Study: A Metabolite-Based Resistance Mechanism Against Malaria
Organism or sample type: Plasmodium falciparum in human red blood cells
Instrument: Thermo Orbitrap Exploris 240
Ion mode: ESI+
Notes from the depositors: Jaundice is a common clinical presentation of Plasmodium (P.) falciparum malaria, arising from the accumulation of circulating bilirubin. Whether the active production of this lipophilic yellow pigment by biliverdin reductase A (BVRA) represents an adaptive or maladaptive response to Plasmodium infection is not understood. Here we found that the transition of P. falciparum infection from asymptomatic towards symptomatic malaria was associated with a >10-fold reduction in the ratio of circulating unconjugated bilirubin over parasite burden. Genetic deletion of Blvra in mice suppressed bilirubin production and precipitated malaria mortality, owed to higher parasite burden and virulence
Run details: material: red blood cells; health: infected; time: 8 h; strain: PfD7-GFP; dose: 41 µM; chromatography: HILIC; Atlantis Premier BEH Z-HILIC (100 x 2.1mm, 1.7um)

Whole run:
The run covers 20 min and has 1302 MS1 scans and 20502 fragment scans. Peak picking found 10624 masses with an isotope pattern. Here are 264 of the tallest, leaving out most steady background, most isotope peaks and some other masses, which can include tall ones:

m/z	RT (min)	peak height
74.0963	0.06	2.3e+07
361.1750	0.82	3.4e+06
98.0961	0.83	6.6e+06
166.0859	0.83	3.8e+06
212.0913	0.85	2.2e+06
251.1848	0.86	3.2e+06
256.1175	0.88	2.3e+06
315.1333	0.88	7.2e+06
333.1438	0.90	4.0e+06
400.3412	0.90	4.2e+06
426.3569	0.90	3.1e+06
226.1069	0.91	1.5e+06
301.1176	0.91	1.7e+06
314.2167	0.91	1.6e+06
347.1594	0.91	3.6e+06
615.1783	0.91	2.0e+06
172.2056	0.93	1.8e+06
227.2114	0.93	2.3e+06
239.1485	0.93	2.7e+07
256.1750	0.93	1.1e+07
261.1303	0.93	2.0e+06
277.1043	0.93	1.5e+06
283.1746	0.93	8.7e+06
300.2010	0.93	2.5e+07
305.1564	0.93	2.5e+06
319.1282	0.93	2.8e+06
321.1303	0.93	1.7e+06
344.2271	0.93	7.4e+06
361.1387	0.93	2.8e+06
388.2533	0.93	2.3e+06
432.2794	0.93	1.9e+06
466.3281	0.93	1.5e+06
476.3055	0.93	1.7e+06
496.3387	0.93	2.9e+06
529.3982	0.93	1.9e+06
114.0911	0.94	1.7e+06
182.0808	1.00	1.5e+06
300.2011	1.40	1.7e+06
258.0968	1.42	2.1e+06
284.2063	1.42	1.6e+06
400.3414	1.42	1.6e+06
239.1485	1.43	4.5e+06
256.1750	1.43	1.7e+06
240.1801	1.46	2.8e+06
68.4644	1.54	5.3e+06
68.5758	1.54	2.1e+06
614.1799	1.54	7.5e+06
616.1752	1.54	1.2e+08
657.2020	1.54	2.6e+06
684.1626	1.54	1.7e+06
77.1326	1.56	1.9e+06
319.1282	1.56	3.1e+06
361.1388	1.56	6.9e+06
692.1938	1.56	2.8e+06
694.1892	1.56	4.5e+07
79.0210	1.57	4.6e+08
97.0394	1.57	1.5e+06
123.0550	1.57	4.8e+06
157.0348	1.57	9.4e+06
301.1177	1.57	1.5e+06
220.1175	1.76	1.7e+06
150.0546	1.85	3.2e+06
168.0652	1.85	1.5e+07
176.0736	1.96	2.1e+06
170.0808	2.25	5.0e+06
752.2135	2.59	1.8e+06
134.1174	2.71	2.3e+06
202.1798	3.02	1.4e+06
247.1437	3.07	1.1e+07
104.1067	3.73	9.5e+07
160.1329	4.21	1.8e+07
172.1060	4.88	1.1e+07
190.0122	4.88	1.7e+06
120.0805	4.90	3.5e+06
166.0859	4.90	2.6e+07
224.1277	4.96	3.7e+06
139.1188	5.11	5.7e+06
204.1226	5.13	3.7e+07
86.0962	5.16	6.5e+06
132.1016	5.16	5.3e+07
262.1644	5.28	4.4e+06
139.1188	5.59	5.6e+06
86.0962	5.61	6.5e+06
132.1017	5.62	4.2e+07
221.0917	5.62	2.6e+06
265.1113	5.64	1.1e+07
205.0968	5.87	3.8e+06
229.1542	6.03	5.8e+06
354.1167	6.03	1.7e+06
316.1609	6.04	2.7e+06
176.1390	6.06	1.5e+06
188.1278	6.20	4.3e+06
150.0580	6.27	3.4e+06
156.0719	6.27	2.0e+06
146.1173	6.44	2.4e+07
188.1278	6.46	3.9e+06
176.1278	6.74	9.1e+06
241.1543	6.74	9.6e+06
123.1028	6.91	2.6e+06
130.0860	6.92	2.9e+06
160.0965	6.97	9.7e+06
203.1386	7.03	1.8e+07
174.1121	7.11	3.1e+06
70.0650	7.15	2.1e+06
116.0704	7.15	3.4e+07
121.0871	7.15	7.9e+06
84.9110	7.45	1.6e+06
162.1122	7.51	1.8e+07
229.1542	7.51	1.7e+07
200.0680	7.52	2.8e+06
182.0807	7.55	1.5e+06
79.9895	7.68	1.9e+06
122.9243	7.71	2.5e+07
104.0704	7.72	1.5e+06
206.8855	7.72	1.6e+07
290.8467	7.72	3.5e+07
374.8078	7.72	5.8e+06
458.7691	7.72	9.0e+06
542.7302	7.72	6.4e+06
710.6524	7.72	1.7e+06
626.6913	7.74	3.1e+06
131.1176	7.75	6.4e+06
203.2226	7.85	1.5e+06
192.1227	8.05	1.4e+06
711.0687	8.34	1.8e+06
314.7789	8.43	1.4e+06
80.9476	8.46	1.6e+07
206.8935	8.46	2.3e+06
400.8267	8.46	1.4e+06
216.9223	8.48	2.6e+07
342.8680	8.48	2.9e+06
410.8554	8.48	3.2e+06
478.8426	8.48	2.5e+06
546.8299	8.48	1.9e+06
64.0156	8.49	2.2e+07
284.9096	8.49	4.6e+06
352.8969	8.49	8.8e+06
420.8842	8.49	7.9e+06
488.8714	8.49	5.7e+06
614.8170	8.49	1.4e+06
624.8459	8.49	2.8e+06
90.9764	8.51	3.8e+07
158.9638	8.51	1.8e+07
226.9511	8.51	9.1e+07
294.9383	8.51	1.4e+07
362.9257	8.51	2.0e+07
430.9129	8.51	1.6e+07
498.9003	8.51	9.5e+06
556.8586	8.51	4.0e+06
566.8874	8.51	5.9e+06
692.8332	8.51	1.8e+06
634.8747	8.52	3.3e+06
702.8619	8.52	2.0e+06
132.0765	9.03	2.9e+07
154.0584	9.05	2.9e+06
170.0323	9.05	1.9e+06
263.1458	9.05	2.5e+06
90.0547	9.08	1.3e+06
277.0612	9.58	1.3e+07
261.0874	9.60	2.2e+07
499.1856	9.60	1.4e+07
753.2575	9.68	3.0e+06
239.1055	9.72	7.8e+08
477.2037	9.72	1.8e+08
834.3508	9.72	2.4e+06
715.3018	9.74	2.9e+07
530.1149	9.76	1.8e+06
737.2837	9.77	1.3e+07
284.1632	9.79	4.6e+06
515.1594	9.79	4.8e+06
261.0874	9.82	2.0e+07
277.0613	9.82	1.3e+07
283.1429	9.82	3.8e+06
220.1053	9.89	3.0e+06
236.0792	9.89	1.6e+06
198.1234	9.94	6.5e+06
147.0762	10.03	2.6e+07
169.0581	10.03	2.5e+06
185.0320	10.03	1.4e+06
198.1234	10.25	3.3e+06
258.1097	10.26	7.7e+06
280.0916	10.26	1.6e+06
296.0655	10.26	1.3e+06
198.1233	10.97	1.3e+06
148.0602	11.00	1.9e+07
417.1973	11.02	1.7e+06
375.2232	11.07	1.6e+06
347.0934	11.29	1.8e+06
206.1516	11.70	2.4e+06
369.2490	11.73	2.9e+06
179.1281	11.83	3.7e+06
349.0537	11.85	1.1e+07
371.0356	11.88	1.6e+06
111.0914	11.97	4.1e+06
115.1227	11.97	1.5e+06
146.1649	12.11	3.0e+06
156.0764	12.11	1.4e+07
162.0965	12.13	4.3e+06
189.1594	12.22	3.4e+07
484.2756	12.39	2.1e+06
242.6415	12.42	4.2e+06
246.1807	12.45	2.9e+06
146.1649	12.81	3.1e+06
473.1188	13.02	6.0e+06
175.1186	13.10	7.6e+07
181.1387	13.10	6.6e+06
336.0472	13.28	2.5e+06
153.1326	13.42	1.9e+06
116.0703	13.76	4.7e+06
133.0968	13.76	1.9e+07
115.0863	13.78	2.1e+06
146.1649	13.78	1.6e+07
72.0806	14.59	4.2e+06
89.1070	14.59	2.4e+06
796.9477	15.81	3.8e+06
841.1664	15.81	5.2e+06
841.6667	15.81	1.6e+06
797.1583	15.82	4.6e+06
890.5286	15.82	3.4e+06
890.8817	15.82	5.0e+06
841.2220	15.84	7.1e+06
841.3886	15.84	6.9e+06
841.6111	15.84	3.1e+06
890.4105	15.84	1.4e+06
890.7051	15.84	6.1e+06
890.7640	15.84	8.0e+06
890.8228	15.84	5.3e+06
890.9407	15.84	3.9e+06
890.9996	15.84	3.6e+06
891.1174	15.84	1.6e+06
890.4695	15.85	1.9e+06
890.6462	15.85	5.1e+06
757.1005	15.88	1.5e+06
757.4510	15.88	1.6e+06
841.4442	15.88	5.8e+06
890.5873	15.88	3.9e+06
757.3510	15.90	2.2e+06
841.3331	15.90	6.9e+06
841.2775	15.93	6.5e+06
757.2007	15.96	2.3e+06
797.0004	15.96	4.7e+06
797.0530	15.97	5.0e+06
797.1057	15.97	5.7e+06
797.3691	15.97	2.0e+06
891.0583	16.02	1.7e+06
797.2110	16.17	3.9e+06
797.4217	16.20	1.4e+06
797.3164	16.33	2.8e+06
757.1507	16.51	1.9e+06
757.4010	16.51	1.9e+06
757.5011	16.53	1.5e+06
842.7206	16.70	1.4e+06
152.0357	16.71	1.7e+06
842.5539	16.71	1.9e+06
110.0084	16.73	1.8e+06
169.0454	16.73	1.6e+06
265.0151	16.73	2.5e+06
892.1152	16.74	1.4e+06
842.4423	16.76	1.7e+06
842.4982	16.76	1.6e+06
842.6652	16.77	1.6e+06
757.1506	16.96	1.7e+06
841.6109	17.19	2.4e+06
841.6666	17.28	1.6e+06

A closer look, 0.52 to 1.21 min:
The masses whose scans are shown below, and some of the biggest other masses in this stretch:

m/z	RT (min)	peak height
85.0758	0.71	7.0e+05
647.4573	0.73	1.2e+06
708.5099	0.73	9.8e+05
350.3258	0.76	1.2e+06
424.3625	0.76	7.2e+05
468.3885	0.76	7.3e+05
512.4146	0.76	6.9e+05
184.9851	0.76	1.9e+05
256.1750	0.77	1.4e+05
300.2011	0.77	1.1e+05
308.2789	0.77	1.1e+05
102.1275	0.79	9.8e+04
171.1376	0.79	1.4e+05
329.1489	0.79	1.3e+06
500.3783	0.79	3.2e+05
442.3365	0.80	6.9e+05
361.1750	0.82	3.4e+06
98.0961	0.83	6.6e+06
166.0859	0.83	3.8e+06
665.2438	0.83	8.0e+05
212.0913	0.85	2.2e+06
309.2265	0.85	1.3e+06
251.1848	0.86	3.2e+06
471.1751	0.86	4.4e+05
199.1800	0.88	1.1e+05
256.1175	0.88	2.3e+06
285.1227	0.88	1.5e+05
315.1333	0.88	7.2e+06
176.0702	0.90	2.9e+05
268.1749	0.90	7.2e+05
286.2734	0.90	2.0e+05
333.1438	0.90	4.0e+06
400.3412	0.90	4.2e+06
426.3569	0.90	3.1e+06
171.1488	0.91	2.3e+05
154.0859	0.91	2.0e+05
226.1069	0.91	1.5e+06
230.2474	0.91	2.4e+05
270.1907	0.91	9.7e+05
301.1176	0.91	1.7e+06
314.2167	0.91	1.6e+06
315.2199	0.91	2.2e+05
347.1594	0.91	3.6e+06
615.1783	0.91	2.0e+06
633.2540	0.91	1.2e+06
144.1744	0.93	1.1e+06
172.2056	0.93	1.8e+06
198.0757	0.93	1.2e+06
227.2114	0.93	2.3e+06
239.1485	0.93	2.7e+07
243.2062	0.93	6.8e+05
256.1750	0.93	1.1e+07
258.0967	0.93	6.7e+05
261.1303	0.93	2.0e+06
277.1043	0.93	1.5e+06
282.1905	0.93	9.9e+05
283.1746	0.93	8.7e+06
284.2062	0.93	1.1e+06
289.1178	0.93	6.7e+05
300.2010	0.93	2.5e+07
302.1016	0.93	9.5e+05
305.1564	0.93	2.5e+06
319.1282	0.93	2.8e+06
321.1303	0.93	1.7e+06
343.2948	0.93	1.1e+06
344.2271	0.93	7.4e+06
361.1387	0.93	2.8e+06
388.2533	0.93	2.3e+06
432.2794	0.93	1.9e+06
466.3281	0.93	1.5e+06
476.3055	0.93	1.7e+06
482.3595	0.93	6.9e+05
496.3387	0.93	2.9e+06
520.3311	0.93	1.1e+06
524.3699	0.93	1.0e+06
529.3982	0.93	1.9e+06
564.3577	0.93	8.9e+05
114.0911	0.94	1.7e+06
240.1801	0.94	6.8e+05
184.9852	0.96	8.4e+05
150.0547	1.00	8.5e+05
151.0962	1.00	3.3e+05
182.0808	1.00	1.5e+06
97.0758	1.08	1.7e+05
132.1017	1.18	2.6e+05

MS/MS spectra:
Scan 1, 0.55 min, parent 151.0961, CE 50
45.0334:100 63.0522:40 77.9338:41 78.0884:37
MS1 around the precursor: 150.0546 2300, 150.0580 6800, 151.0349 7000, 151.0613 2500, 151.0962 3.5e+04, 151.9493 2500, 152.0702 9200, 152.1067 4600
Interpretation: Likely formula C6H14O4 ([M+H]+, ion C6H15O4+). Some main peaks are unassigned, so the spectrum may be mixed.

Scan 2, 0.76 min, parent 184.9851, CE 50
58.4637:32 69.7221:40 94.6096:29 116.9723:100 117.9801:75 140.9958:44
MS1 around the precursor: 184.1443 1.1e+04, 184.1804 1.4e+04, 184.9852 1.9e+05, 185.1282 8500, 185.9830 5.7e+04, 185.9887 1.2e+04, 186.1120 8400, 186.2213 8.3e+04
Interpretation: Likely inorganic or metal-containing ion. A better scan would help confirm this. Estimated probability 0.78.

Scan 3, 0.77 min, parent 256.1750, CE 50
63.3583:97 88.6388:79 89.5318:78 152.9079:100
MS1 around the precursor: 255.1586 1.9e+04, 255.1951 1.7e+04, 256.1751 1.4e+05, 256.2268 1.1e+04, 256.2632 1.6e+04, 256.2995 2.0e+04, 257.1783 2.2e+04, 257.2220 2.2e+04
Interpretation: Ion formula C10H26NO6+; adduct and structure open. A better scan would help confirm this. Some main peaks are unassigned, so the spectrum may be mixed.

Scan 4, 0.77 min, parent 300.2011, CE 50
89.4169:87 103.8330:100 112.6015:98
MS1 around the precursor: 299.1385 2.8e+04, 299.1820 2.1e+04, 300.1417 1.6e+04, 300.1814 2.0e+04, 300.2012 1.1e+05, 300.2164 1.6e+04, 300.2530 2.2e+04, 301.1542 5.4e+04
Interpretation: Best ion formula, uncertain: C12H30NO7+. A better scan would help confirm this. Some main peaks are unassigned, so the spectrum may be mixed.

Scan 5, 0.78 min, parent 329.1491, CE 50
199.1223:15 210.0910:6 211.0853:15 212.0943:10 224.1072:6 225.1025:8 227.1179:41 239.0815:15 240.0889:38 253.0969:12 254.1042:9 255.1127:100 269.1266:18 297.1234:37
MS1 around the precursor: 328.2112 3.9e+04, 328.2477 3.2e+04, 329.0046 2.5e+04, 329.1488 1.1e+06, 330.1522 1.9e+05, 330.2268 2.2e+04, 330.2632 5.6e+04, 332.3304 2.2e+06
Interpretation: Likely formula C18H20N2O4 ([M+H]+, ion C18H21N2O4+). Estimated probability 0.86.
Structure candidates for C18H20N2O4 [M+H]+, most likely first: C=CC1=C(C)C(=O)NC1=Cc1[nH]c(C=O)c(CCC(=O)OC)c1C 0.13 | CCC1=C2CCc3c([nH]c(C=O)c3CCC(=O)OC)C=C2NC1=O 0.06 | C=CC1=C(C)C(=Cc2[nH]c(C=O)c(CCC(=O)OC)c2C)NC1=O 0.05 | not listed 0.76
Annotated peaks: 297.1234: C17H17N2O3+ (CH4O lost) | 255.1127: C15H15N2O2+ (C3H6O2 lost) | 253.0969: C15H13N2O2+ (C3H8O2 lost) | 240.0889: C14H12N2O2+• | 239.0815: C14H11N2O2+ (C4H10O2 lost) | 227.1179: C14H15N2O+ | 225.1025: C14H13N2O+ | 224.1072: C15H14NO+ | 210.0910: C14H12NO+ | 199.1223: C13H15N2+

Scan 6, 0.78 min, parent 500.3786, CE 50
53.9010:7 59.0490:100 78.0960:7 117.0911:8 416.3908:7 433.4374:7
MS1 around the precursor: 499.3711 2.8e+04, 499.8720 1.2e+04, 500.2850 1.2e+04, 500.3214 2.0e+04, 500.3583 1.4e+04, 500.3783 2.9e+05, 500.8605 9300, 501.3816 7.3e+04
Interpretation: [M+NH4]+ of C24H50O9; best candidate, uncertain: PPG (8), CC(O)COC(C)COC(C)COC(C)COC(C)COC(C)COC(C)COC(C)CO. Estimated probability 0.57.
Structure candidates for C24H50O9 [M+NH4]+, most likely first: PPG (8), CC(O)COC(C)COC(C)COC(C)COC(C)COC(C)COC(C)COC(C)CO 0.57 | not listed 0.43
Annotated peaks: 117.0911: C6H13O2+ | 59.0490: C3H7O+

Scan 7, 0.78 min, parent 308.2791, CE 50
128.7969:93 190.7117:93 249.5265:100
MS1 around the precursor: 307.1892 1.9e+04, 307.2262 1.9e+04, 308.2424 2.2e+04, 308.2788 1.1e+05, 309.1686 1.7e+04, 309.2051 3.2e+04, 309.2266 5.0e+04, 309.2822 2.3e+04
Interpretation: Ion formula C16H38NO4+; adduct and structure open. A better scan would help confirm this. Some main peaks are unassigned, so the spectrum may be mixed.

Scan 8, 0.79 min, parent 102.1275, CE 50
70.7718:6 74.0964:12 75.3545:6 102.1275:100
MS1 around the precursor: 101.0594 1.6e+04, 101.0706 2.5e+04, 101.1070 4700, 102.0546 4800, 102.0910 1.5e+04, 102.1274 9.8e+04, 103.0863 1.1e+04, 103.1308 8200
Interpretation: Ion formula C6H16N+; adduct and structure open. A better scan would help confirm this.

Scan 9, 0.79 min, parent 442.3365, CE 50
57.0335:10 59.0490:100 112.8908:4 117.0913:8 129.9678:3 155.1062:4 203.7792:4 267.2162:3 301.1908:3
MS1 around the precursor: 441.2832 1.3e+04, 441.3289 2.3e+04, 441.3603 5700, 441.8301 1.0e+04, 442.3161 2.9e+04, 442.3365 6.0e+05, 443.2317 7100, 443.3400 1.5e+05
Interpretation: [M+NH4]+ of C21H44O8; best candidate, uncertain: PPG (7), CC(O)COC(C)COC(C)COC(C)COC(C)COC(C)COC(C)CO. Estimated probability 0.63. Class: Organooxygen compounds.
Structure candidates for C21H44O8 [M+NH4]+, most likely first: PPG (7), CC(O)COC(C)COC(C)COC(C)COC(C)COC(C)COC(C)CO 0.63 | not listed 0.37
Annotated peaks: 155.1062: C9H15O2+ | 117.0913: C6H13O2+ | 59.0490: C3H7O+ | 57.0335: C3H5O+

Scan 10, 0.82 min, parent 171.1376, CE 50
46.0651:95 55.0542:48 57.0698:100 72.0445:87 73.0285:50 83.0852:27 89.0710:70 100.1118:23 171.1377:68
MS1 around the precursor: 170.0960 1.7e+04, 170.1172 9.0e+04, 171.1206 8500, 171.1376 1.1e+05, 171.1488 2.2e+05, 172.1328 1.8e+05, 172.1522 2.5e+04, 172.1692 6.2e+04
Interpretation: Likely formula C10H18O2 ([M+H]+, ion C10H19O2+). The spectrum may be mixed.

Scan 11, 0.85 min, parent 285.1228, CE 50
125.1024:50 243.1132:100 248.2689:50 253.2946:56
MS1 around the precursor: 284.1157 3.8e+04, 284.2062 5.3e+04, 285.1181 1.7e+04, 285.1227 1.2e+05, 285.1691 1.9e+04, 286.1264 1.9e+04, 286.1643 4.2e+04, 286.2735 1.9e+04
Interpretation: Best ion formula, uncertain: C16H17N2O3+. Some main peaks are unassigned, so the spectrum may be mixed.

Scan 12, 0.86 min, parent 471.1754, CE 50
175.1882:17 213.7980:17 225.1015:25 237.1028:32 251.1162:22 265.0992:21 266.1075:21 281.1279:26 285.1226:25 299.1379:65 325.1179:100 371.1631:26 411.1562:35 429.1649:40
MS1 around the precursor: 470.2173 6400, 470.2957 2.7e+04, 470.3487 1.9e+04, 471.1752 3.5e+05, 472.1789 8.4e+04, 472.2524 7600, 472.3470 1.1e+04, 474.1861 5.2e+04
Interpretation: Neutral losses: C2H2O to 429.1649, C6H10O4 to 325.1179.

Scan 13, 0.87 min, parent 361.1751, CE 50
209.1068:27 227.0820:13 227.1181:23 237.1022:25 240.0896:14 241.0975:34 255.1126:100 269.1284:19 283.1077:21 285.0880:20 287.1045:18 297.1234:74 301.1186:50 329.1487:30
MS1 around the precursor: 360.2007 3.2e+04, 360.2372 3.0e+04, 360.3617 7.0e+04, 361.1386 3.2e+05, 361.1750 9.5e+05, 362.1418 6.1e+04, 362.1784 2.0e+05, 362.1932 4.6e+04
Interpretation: Likely formula C19H24N2O5 ([M+H]+, ion C19H25N2O5+). Estimated probability 0.84.
Annotated peaks: 329.1487: C18H21N2O4+ (CH4O lost) | 301.1186: C16H17N2O4+ (C3H8O lost) | 297.1234: C17H17N2O3+ | 283.1077: C16H15N2O3+ | 269.1284: C16H17N2O2+ (C3H8O3 lost) | 255.1126: C15H15N2O2+ | 241.0975: C14H13N2O2+ | 240.0896: C14H12N2O2+• | 227.1181: C14H15N2O+ | 227.0820: C13H11N2O2+ | 209.1068: C14H13N2+

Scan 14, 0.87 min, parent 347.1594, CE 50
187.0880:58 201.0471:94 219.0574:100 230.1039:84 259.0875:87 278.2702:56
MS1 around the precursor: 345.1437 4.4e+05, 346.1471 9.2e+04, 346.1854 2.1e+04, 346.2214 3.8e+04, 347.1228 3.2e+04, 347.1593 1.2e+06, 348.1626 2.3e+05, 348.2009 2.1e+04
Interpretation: Ion formula C18H23N2O5+; adduct and structure open. A better scan would help confirm this. Some main peaks are unassigned, so the spectrum may be mixed.

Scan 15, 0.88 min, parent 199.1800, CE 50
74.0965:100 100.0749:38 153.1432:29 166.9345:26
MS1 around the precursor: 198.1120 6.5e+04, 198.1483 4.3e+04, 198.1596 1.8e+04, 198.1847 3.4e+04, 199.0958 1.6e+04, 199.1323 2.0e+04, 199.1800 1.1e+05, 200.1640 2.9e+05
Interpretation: Likely formula C11H22N2O ([M+H]+, ion C11H23N2O+). Estimated probability 0.79. Class: Organic carbonic acids and derivatives.
Structure candidates for C11H22N2O [M+H]+, most likely first: 3-cyclohexyl-1,1-diethylurea, CCN(CC)C(=O)NC1CCCCC1 0.37 | not listed 0.63
Annotated peaks: 100.0749: C5H10NO+ (C6H13N lost) | 74.0965: C4H12N+

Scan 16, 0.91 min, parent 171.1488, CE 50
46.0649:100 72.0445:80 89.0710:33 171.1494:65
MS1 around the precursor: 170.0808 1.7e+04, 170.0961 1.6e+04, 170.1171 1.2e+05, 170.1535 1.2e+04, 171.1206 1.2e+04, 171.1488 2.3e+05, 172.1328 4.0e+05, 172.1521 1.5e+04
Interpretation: Likely formula C9H18N2O ([M+H]+, ion C9H19N2O+). Estimated probability 0.81.
Structure candidates for C9H18N2O [M+H]+, most likely first: 3-Cyclohexyl-1,1-dimethylurea, CN(C)C(=O)NC1CCCCC1 0.14 | not listed 0.86
Annotated peaks: 171.1494: C9H19N2O+ precursor | 89.0710: C3H9N2O+ (C6H10 lost) | 72.0445: C3H6NO+ (C6H13N lost) | 46.0649: C2H8N+

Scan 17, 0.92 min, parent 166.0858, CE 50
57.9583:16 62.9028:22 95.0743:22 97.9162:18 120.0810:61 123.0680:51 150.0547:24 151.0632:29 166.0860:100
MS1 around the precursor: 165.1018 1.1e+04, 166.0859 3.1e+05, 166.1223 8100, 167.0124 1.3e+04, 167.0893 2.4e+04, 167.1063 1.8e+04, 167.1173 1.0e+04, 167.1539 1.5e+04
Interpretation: Likely formula C9H11NO2 ([M+H]+, ion C9H12NO2+). Estimated probability 0.73.
Annotated peaks: 166.0860: C9H12NO2+ precursor | 151.0632: C8H9NO2+• | 150.0547: C8H8NO2+ (CH4 lost) | 123.0680: C7H9NO+• | 120.0810: C8H10N+ (CH2O2 lost)

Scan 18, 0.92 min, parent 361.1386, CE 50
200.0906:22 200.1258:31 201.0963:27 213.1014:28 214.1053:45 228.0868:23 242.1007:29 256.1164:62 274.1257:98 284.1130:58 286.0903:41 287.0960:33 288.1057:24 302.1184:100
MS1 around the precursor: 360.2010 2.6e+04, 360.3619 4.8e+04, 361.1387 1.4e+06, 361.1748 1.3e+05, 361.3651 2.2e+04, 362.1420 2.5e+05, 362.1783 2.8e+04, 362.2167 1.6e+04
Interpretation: Best ion formula, uncertain: C18H21N2O6+. A better scan would help confirm this. Some main peaks are unassigned, so the spectrum may be mixed.

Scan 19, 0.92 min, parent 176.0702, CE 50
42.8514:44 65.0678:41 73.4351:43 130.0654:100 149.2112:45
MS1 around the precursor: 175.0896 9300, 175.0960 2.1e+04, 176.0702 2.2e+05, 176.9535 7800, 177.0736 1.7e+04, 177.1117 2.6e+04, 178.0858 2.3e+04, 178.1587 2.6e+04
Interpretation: Ion formula C10H10NO2+; adduct and structure open. A better scan would help confirm this. Some main peaks are unassigned, so the spectrum may be mixed.

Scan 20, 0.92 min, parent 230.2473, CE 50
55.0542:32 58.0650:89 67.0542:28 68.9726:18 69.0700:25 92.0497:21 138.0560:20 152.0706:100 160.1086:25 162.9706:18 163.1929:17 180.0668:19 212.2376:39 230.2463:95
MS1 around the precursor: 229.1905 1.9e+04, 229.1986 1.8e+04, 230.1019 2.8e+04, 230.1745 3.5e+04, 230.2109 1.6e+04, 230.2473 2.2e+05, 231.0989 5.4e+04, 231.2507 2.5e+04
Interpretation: Likely formula C14H31NO ([M+H]+, ion C14H32NO+).

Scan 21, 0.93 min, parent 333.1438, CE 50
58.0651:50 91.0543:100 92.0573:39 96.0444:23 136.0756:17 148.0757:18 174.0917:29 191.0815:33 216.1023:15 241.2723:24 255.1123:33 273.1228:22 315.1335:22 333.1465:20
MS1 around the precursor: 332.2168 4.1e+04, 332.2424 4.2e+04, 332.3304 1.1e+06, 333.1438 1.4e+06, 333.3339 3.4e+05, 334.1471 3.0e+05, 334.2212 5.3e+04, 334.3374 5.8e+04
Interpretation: Best ion formula, uncertain: C17H21N2O5+. Estimated probability 0.53.
Annotated peaks: 333.1465: C17H21N2O5+ precursor | 315.1335: C17H19N2O4+ (H2O lost) | 273.1228: C15H17N2O3+ (C2H4O2 lost) | 255.1123: C15H15N2O2+ (C2H6O3 lost) | 216.1023: C13H14NO2+ | 191.0815: C10H11N2O2+ | 174.0917: C11H12NO+ | 148.0757: C9H10NO+ | 136.0756: C8H10NO+ | 96.0444: C5H6NO+ | 91.0543: C7H7+ | 58.0651: C3H8N+

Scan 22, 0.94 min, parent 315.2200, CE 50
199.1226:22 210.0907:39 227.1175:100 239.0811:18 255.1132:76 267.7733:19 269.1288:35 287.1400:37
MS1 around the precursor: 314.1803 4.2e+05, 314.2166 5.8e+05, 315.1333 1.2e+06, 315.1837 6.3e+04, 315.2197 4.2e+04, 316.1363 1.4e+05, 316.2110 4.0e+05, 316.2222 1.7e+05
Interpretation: Ion formula C13H32NO7+; adduct and structure open. What was isolated is the M+1 isotope of that ion. The spectrum may be mixed.

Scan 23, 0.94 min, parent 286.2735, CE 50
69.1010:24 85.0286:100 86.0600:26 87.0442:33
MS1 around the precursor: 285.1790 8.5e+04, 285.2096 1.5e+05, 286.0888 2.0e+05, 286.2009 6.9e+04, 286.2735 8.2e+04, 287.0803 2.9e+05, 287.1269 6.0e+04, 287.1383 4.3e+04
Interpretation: [M+H]+ of C17H35NO2; a weak lead is CCCCCCCCCCCCCNCCCC(=O)O or something close to it. Estimated probability 0.60. The spectrum may be mixed.
Annotated peaks: 87.0442: C4H7O2+ | 86.0600: C4H8NO+ | 85.0286: C4H5O2+

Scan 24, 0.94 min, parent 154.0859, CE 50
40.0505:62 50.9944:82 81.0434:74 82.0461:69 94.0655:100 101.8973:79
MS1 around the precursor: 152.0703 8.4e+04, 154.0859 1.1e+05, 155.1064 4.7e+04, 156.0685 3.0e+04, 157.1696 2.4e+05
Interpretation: Ion formula C8H12NO2+; adduct and structure open. Some main peaks are unassigned, so the spectrum may be mixed.

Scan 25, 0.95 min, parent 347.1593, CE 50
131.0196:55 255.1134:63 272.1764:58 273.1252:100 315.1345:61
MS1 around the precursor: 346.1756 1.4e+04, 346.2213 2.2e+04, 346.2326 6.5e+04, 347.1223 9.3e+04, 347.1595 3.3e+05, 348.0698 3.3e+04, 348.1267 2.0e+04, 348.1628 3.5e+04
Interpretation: Ion formula C18H23N2O5+; adduct and structure open. Another ion of the same compound would help confirm this.

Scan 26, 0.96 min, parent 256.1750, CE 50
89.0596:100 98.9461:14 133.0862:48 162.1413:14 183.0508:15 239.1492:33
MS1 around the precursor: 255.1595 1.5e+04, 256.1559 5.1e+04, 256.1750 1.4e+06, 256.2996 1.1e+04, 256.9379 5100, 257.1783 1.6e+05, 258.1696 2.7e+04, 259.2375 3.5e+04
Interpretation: Likely pentaethylene glycol, OCCOCCOCCOCCOCCO (C10H22O6, [M+NH4]+). Estimated probability 0.88. Class: Organooxygen compounds.
Structure candidates for C10H22O6 [M+NH4]+, most likely first: pentaethylene glycol, OCCOCCOCCOCCOCCO 0.88 | not listed 0.12
Annotated peaks: 239.1492: C10H23O6+ (NH3 lost) | 133.0862: C6H13O3+ (piece *CCOCCOCCO) | 89.0596: C4H9O2+ (piece *CCOCCO)

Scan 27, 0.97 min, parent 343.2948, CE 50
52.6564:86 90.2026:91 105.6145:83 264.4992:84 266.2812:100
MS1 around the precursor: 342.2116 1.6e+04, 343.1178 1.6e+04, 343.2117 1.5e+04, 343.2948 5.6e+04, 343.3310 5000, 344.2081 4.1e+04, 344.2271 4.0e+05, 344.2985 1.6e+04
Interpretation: Ion formula C19H39N2O3+; adduct and structure open. A better scan would help confirm this. Some main peaks are unassigned, so the spectrum may be mixed.

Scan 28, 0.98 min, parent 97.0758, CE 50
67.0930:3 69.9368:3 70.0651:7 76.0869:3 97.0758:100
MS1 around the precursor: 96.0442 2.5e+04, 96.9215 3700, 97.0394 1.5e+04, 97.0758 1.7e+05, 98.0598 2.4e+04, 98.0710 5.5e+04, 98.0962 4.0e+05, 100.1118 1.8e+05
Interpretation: Ion formula C5H9N2+; adduct and structure open.

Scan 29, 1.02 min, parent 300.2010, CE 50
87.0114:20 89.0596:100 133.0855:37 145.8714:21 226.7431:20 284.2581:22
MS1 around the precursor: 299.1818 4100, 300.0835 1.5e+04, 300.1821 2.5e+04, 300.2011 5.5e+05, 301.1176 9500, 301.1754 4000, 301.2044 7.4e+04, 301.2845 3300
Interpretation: [M+NH4]+ of C12H26O7; best candidate, uncertain: Hexaethylene glycol, OCCOCCOCCOCCOCCOCCO. Estimated probability 0.61.
Structure candidates for C12H26O7 [M+NH4]+, most likely first: Hexaethylene glycol, OCCOCCOCCOCCOCCOCCO 0.61 | not listed 0.39
Annotated peaks: 133.0855: C6H13O3+ | 89.0596: C4H9O2+

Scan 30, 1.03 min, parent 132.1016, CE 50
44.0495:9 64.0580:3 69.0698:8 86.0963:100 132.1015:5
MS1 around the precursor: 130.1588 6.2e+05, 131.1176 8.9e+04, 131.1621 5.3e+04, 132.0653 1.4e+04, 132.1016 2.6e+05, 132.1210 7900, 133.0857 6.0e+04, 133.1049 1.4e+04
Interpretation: [M+H]+ of C6H13NO2; probably Leucine, CC(C)CC(N)C(=O)O or a near isomer. Estimated probability 0.82.
Annotated peaks: 132.1015: C6H14NO2+ precursor | 86.0963: C5H12N+ (CH2O2 lost) | 69.0698: C5H9+ (CH5NO2 lost) | 44.0495: C2H6N+ (C4H8O2 lost)

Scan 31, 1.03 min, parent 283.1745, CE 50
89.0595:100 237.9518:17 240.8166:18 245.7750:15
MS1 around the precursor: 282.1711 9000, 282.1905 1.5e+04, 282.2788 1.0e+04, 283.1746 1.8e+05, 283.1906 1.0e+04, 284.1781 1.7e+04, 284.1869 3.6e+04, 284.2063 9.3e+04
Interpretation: Likely formula C12H26O7 ([M+H]+, ion C12H27O7+). Estimated probability 0.83.
Structure candidates for C12H26O7 [M+H]+, most likely first: Hexaethylene glycol, OCCOCCOCCOCCOCCOCCO 0.43 | not listed 0.57
Annotated peaks: 89.0595: C4H9O2+

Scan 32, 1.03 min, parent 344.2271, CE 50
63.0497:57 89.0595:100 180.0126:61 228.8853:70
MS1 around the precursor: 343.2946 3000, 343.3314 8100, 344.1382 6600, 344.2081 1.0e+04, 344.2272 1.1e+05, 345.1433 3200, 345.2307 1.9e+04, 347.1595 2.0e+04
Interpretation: Likely heptaethylene glycol, OCCOCCOCCOCCOCCOCCOCCO (C14H30O8, [M+NH4]+).

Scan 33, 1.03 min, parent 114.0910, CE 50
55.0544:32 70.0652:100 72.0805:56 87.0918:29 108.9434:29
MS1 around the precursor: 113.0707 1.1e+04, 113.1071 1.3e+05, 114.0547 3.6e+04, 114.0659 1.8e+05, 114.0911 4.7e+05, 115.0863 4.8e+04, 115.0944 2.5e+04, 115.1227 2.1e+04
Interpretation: Likely formula C6H11NO ([M+H]+, ion C6H12NO+). Estimated probability 0.86.
Structure candidates for C6H11NO [M+H]+, most likely first: 2,4,5-trimethyl-2,5-dihydro-1,3-oxazole, CC1=NC(C)OC1C 0.16 | not listed 0.84
Annotated peaks: 72.0805: C4H10N+ (C2H2O lost) | 70.0652: C4H8N+ (C2H4O lost) | 55.0544: C4H7+ (C2H5NO lost)

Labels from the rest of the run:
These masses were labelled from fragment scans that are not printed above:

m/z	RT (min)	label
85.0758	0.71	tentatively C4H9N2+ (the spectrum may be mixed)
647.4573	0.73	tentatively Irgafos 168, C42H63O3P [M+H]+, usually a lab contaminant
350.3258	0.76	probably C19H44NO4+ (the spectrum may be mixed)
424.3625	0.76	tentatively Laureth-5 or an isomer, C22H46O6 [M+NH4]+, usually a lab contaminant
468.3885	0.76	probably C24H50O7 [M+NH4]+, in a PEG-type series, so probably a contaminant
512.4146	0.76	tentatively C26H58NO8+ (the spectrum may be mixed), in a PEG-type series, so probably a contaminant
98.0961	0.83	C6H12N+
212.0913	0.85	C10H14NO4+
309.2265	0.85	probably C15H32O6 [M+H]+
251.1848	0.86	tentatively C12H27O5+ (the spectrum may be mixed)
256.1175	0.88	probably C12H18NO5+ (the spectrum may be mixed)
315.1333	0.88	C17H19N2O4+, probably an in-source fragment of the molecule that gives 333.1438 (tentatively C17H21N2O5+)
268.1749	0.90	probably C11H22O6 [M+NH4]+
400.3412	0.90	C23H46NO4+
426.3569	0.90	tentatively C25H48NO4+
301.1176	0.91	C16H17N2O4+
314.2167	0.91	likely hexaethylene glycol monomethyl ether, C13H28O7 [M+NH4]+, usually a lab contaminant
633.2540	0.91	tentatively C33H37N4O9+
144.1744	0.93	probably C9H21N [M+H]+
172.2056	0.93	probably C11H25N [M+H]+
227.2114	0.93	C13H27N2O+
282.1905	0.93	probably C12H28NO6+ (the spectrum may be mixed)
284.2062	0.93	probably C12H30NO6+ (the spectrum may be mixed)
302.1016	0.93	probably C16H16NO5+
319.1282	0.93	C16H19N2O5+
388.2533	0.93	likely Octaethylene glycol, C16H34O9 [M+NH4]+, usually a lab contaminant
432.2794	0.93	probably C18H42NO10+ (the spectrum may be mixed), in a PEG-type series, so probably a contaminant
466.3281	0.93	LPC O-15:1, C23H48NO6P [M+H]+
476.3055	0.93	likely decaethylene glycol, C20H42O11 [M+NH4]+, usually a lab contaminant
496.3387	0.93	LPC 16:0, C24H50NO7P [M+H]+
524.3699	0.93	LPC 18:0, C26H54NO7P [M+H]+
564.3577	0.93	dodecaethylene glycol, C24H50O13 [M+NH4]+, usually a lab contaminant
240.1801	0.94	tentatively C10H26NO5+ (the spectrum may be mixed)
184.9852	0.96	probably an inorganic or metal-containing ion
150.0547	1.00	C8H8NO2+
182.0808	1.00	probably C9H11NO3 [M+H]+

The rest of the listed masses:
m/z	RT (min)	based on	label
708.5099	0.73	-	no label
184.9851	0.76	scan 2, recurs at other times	probably an inorganic or metal-containing ion (perhaps background, or a peak's tail)
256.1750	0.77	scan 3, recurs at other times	probably C10H26NO6+ (the spectrum may be mixed) (perhaps background, or a peak's tail)
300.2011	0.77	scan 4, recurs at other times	tentatively C12H30NO7+ (the spectrum may be mixed) (perhaps background, or a peak's tail)
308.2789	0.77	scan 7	probably C16H38NO4+ (the spectrum may be mixed)
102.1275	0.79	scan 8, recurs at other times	probably C6H16N+ (perhaps background, or a peak's tail)
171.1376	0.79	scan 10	probably C10H18O2 [M+H]+ (the spectrum may be mixed)
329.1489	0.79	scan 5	probably C18H20N2O4 [M+H]+
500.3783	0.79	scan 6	tentatively PPG (8), C24H50O9 [M+NH4]+, usually a lab contaminant
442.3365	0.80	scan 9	tentatively PPG (7), C21H44O8 [M+NH4]+, usually a lab contaminant
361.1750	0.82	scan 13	probably C19H24N2O5 [M+H]+
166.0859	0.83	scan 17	probably C9H11NO2 [M+H]+
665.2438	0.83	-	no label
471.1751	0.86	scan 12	no label
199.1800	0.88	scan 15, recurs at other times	probably C11H22N2O [M+H]+ (perhaps background, or a peak's tail)
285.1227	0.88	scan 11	tentatively C16H17N2O3+ (the spectrum may be mixed)
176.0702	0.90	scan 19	probably C10H10NO2+ (the spectrum may be mixed)
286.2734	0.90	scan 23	tentatively CCCCCCCCCCCCCNCCCC(=O)O or an isomer, C17H35NO2 [M+H]+ (the spectrum may be mixed)
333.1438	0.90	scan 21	tentatively C17H21N2O5+
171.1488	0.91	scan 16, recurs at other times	probably C9H18N2O [M+H]+ (perhaps background, or a peak's tail)
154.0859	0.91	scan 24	probably C8H12NO2+ (the spectrum may be mixed)
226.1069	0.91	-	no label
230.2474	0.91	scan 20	probably C14H31NO [M+H]+
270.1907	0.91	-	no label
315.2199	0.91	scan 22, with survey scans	probably an isotope peak of 314.2167
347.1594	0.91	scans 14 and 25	probably C18H23N2O5+ (the spectrum may be mixed)
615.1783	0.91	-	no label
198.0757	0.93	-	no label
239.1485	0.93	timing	probably [M+H]+ of the molecule that gives 256.1750 (likely pentaethylene glycol), usually a lab contaminant
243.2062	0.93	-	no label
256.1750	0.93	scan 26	likely pentaethylene glycol, C10H22O6 [M+NH4]+, usually a lab contaminant
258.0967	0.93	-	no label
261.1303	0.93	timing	probably [M+Na]+ of the molecule that gives 256.1750 (likely pentaethylene glycol), usually a lab contaminant
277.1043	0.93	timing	probably [M+K]+ of the molecule that gives 256.1750 (likely pentaethylene glycol), usually a lab contaminant
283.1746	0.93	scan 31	probably C12H26O7 [M+H]+
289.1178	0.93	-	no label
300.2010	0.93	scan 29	tentatively Hexaethylene glycol, C12H26O7 [M+NH4]+, usually a lab contaminant
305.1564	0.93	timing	probably [M+Na]+ of the molecule that gives 300.2010 (tentatively Hexaethylene glycol), usually a lab contaminant
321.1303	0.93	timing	probably [M+K]+ of the molecule that gives 300.2010 (tentatively Hexaethylene glycol), usually a lab contaminant
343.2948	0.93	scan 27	probably C19H39N2O3+ (the spectrum may be mixed)
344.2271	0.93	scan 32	likely heptaethylene glycol, C14H30O8 [M+NH4]+, usually a lab contaminant
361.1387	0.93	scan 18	tentatively C18H21N2O6+ (the spectrum may be mixed)
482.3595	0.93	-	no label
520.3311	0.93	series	probably a PEG-type polymer or detergent, in a series 44.026 Da apart in neutral mass
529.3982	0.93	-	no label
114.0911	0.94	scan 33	probably C6H11NO [M+H]+
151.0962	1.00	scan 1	probably C6H14O4 [M+H]+ (the spectrum may be mixed)
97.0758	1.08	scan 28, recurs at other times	probably C5H9N2+ (perhaps background, or a peak's tail)
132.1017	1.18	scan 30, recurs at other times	likely Leucine or an isomer, C6H13NO2 [M+H]+ (perhaps background, or a peak's tail)

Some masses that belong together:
- At 0.93 min, 4 masses probably come from one molecule, likely pentaethylene glycol (C10H22O6), usually a lab contaminant: 256.1750 [M+NH4]+, 239.1485 [M+H]+, 261.1303 [M+Na]+ and 277.1043 [M+K]+.
- At 0.93 min, 3 masses probably come from one molecule, tentatively Hexaethylene glycol (C12H26O7), usually a lab contaminant: 300.2010 [M+NH4]+, 305.1564 [M+Na]+ and 321.1303 [M+K]+.